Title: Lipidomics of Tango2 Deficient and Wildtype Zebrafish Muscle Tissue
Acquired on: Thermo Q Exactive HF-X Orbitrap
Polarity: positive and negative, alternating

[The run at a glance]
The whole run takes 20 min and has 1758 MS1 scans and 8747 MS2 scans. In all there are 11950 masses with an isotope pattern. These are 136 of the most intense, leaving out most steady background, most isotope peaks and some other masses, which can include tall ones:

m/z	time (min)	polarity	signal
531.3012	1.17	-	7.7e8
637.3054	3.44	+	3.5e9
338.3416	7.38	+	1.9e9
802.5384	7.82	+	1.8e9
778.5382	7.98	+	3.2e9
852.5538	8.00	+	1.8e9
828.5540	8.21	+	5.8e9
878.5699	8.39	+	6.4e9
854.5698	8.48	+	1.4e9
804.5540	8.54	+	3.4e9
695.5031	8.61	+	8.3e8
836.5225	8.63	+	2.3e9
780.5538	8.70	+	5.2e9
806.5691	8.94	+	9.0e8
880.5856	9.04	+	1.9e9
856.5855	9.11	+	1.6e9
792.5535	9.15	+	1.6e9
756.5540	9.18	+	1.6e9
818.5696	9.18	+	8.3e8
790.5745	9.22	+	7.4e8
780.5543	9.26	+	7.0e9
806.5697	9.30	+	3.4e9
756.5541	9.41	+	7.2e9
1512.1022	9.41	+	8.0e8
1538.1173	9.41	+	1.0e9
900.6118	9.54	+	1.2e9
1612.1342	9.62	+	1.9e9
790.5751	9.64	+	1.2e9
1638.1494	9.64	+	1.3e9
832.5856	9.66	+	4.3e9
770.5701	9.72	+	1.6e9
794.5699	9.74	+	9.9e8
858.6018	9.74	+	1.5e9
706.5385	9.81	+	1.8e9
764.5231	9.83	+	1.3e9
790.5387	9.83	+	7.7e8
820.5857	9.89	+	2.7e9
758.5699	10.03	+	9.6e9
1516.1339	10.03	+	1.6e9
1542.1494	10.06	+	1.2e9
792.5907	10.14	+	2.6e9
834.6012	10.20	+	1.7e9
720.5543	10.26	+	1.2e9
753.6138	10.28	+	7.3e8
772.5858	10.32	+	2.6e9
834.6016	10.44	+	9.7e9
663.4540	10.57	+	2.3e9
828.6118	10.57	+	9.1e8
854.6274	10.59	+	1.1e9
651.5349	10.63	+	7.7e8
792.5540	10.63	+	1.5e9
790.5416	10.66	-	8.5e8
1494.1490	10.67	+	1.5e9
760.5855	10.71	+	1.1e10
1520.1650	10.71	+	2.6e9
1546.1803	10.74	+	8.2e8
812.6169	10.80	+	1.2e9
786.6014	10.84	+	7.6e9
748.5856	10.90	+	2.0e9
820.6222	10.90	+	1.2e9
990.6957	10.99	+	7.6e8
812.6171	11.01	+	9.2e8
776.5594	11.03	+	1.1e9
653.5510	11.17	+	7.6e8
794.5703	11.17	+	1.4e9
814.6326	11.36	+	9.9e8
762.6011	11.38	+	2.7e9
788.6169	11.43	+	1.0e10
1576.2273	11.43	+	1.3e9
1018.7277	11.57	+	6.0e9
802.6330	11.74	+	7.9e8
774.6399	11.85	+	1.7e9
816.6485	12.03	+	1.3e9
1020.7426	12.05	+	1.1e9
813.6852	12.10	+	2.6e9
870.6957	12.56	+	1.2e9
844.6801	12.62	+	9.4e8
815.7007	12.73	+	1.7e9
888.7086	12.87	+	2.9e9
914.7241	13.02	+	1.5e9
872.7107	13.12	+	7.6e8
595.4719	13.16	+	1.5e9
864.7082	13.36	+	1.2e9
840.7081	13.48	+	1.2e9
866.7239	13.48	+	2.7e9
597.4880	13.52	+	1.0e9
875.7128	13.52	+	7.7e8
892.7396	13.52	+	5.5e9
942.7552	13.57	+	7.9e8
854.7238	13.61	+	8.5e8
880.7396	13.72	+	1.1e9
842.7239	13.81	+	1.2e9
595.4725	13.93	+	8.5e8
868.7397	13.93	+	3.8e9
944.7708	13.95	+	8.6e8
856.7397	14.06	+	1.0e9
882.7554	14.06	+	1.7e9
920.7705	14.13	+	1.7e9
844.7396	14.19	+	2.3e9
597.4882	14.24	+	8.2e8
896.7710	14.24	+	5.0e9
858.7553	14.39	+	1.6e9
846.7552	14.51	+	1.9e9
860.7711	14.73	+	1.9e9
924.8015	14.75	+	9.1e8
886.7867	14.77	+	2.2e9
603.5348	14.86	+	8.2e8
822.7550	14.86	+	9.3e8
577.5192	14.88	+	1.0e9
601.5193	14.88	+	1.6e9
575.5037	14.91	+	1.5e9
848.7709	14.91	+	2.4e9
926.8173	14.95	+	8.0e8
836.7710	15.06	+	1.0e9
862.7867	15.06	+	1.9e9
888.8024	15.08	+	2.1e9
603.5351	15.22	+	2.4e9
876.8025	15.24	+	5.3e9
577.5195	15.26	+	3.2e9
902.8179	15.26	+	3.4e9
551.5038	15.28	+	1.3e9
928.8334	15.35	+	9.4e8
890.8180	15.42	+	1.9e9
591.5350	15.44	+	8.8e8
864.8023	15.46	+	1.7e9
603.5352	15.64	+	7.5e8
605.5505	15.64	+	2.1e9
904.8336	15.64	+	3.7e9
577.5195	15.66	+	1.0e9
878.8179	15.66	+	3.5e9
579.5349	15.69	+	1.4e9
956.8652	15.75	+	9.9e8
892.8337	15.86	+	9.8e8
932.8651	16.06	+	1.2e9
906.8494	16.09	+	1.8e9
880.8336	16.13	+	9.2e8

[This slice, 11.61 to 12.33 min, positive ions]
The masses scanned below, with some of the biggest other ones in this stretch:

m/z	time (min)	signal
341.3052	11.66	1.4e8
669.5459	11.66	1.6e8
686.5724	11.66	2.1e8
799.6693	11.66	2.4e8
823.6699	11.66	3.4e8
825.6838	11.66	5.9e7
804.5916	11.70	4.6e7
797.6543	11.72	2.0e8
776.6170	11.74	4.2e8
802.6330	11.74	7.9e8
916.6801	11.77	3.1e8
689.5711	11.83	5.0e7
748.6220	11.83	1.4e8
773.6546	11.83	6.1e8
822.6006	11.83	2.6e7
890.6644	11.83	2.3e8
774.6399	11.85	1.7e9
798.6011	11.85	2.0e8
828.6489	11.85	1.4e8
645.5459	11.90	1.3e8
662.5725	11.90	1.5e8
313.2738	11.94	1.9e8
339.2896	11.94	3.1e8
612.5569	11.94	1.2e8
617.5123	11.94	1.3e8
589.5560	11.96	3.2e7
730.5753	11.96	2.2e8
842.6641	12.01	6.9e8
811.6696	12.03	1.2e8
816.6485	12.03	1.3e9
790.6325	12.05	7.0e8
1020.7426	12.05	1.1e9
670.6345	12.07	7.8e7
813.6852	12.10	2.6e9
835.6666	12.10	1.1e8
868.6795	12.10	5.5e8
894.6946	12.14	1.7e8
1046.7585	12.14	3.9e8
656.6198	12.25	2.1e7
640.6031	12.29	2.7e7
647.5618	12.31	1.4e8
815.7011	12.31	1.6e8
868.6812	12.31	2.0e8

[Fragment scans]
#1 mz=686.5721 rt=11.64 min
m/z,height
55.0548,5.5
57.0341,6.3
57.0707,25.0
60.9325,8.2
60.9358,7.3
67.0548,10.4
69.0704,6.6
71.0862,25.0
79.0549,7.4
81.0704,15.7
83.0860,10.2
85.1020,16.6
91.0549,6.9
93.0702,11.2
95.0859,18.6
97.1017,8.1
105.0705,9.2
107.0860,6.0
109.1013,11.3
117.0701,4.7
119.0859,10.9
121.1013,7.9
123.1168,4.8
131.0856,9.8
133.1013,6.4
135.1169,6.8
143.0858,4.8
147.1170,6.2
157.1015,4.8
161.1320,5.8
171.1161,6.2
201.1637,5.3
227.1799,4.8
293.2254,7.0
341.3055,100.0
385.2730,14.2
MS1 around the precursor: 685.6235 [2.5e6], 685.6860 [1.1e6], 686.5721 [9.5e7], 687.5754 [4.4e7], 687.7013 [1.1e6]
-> Ion formula probably C43H76NO5+.

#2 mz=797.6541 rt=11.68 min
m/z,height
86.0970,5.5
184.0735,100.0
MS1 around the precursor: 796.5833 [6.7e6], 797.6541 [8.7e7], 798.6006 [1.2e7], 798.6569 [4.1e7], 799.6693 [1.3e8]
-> Composition C46H90N2O6P+; not identified further. Likely class: Sphingolipids.

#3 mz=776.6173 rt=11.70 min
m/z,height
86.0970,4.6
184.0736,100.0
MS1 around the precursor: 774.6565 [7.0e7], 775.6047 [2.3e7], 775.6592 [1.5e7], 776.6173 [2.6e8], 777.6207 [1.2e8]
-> [M+H]+ of PC 35:0, C43H86NO8P.

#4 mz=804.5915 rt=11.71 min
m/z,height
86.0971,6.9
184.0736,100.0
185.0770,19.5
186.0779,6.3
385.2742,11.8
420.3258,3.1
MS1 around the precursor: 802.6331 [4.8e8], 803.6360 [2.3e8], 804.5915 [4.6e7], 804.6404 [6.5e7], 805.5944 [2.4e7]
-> Ion C47H83NO7P+, likely [M+H]+ of C47H82NO7P; structure open. Likely class: Glycerophospholipids.

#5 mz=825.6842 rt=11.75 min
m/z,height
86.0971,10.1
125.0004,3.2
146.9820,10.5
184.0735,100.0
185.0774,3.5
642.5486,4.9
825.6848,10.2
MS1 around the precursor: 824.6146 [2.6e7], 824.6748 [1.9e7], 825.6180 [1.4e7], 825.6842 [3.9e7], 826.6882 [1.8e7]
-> [M+H]+ of SM 43:3;O2, C48H93N2O6P.

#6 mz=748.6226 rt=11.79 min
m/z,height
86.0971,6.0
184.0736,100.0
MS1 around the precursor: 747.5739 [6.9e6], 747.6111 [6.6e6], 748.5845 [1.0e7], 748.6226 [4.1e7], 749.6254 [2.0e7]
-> Lipid: PC O-34:0 (C42H86NO7P, [M+H]+).

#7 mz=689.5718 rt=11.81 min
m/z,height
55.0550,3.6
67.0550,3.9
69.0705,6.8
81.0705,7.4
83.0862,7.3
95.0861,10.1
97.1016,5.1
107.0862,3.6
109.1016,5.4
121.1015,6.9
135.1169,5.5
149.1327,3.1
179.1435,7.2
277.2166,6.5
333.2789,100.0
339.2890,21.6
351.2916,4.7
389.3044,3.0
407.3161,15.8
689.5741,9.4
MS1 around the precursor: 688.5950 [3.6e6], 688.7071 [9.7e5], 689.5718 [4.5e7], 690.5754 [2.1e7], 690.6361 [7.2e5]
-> Composition C43H77O6+; not identified further.

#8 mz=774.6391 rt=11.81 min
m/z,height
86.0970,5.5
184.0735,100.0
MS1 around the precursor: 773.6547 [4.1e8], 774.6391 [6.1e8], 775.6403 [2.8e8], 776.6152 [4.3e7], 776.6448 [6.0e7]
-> [M+H]+ of PC O-36:1, C44H88NO7P (rule-based lipid annotation).

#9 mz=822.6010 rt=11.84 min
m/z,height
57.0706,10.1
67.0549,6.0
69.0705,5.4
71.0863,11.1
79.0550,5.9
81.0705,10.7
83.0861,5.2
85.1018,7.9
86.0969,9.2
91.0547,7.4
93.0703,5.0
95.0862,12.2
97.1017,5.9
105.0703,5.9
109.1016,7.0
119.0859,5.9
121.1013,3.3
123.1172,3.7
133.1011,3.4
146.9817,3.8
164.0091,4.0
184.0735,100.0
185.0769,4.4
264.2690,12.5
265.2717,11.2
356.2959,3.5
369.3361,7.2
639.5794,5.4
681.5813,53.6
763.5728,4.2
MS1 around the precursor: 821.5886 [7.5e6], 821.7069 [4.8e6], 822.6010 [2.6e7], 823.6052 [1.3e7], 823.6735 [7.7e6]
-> Ion formula probably C47H85NO8P+.

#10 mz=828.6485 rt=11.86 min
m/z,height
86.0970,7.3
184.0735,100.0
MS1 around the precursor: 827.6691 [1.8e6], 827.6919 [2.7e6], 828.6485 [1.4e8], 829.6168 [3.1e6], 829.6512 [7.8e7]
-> Ion formula probably C47H91NO8P+.

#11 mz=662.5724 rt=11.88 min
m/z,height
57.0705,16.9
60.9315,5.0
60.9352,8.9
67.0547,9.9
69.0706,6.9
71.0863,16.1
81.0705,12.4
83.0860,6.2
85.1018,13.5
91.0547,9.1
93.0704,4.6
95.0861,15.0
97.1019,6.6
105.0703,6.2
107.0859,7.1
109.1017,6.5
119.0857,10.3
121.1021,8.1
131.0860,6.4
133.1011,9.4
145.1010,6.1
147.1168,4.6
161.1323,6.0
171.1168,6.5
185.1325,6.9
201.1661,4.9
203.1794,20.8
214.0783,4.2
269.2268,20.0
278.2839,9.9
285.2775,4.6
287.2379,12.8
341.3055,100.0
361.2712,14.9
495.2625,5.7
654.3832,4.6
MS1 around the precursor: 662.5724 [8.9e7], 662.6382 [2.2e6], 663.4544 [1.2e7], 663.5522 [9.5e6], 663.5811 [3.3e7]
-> [M+NH4]+ of C41H72O5. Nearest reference: DG 18:0_20:4; the fit is partial. (diacylglycerol)

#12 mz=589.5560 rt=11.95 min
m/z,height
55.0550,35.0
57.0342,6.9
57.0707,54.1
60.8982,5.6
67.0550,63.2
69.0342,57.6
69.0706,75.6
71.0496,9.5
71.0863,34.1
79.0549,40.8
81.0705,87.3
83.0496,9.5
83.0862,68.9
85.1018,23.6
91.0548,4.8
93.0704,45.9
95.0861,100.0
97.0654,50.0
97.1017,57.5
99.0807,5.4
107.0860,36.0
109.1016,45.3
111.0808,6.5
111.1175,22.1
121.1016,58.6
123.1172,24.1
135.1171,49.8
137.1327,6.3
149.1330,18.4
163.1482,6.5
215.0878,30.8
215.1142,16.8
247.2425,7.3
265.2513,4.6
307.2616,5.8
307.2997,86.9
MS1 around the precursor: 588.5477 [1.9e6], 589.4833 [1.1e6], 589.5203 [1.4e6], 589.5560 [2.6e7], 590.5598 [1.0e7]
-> Ion C39H73O3+, likely [M+H]+ of C39H72O3; structure open.
Structure candidates for C39H72O3 [M+H]+, most likely first: CCCCCCCCC=CCCCCCCCC(=O)CCCOC(=O)CCCCCCCC=CCCCCCCCC (in silico): 12% | 19-(hydroxymethyl)octatriaconta-9,29-diene-18,21-dione, CCCCCCCCC=CCCCCCCCC(=O)CC(CO)C(=O)CCCCCCCC=CCCCCCCCC: 7% | CCCCCCCCC=CCCCCCCCC(=O)C(C)(CO)C(=O)CCCCCCCC=CCCCCCCCC: 6% | not listed: 75%

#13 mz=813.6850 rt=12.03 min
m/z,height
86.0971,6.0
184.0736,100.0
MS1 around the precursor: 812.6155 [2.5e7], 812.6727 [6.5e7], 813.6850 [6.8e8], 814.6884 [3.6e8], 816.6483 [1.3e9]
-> Fragments are those of a sphingomyelin. Mass fits SM 42:2;O2, C47H93N2O6P, as [M+H]+.

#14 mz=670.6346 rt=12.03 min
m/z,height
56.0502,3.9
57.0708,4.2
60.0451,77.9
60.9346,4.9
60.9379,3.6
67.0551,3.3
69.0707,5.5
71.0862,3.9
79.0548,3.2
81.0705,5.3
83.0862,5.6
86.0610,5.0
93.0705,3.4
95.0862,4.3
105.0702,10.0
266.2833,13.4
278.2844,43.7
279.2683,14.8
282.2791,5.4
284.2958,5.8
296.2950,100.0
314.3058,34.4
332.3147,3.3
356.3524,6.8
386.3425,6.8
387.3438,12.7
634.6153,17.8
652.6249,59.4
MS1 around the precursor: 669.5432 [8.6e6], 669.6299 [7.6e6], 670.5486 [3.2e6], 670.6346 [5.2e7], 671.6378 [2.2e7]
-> Losses from the precursor: H2O to 652.6249, 2 H2O to 634.6153. Composition C41H84NO5+; not identified further. Likely class: Sphingolipids.

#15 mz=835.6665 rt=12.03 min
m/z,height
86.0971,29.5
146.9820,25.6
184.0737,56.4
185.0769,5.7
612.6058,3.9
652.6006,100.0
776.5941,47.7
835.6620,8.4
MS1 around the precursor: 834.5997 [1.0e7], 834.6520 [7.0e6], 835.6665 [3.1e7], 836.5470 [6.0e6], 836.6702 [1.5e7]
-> Appears at about the same time as scan 13, and the two masses fit one molecule, C47H93N2O6P, as [M+H]+ there and [M+Na]+ here. The ion is then C47H93N2NaO6P+.

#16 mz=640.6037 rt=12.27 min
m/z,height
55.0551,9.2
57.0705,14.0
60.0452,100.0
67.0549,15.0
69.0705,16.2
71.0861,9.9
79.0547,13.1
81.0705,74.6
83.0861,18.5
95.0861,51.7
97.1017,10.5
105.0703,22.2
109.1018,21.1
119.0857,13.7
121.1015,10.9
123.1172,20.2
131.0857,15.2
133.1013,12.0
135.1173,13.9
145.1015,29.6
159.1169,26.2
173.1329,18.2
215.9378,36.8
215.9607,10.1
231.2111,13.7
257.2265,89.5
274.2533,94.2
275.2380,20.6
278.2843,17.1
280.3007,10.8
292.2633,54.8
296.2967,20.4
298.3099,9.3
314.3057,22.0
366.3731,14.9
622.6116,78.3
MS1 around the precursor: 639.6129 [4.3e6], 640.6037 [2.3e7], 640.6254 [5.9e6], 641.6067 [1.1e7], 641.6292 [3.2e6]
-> By mass alone: 145.1015 C11H13+, 105.0703 C8H9+, 95.0861 C7H11+, 81.0705 C6H9+, 60.0452 C2H6NO+.

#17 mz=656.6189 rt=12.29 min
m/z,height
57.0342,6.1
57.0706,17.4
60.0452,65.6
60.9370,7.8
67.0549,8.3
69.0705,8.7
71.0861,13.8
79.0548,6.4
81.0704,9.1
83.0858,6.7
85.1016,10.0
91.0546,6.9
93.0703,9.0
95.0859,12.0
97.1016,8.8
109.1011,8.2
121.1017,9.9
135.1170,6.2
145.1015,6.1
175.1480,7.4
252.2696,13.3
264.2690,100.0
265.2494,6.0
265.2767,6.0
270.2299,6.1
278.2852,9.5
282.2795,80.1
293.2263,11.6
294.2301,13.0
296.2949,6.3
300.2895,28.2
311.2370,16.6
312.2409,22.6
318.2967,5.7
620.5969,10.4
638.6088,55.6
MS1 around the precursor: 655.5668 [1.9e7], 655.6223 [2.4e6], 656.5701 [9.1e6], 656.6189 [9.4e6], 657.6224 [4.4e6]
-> A weak lead: Cer 40:0;O4, C40H81NO5, [M+H]+.

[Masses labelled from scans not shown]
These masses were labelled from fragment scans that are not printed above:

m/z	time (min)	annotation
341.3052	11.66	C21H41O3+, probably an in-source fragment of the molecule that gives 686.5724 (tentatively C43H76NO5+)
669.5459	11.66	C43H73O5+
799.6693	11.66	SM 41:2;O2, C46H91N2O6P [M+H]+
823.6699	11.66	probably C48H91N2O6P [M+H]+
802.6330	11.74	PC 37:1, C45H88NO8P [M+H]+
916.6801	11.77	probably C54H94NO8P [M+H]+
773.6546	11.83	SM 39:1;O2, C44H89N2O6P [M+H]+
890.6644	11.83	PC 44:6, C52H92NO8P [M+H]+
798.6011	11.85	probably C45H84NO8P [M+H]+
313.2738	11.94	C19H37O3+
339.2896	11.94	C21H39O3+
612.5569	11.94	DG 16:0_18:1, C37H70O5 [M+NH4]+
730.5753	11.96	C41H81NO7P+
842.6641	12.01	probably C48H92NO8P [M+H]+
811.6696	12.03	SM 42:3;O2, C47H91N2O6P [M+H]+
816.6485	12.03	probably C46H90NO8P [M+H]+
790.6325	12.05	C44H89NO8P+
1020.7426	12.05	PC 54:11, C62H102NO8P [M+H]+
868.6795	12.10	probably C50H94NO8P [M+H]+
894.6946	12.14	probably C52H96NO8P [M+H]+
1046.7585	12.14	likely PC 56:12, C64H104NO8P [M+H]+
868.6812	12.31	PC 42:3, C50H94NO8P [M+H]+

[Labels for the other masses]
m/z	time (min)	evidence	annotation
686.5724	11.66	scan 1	tentatively C43H76NO5+
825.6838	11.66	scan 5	SM 43:3;O2, C48H93N2O6P [M+H]+
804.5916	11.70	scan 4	probably C47H82NO7P [M+H]+
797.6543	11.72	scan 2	C46H90N2O6P+
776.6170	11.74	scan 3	PC 35:0, C43H86NO8P [M+H]+
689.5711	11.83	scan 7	probably C43H77O6+
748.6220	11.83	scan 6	PC O-34:0, C42H86NO7P [M+H]+
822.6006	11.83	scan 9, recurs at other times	tentatively C47H85NO8P+ (perhaps background, or a peak's tail)
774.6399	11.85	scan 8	PC O-36:1, C44H88NO7P [M+H]+
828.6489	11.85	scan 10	tentatively C47H91NO8P+
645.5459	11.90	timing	probably [M+H]+ of the molecule that gives 662.5725 (tentatively DG 18:0_20:4 or an isomer)
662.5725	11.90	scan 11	tentatively DG 18:0_20:4 or an isomer, C41H72O5 [M+NH4]+
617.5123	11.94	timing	probably [M+Na]+ of the molecule that gives 612.5569 (DG 16:0_18:1)
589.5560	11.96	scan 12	probably C39H72O3 [M+H]+
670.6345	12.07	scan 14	C41H84NO5+
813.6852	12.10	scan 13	SM 42:2;O2, C47H93N2O6P [M+H]+
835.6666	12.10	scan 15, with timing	probably [M+Na]+ of the molecule that gives 813.6852 (SM 42:2;O2)
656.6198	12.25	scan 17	tentatively Cer 40:0;O4, C40H81NO5 [M+H]+
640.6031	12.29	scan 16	unknown
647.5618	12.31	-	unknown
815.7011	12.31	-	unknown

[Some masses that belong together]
- At 11.90 min, 2 masses probably come from one molecule, tentatively DG 18:0_20:4 or an isomer (C41H72O5): 662.5725 [M+NH4]+ and 645.5459 [M+H]+.
- At 11.94 min, 2 masses probably come from one molecule, DG 16:0_18:1 (C37H70O5): 612.5569 [M+NH4]+ and 617.5123 [M+Na]+.
- At 12.10 min, 2 masses probably come from one molecule, SM 42:2;O2 (C47H93N2O6P): 813.6852 [M+H]+ and 835.6666 [M+Na]+.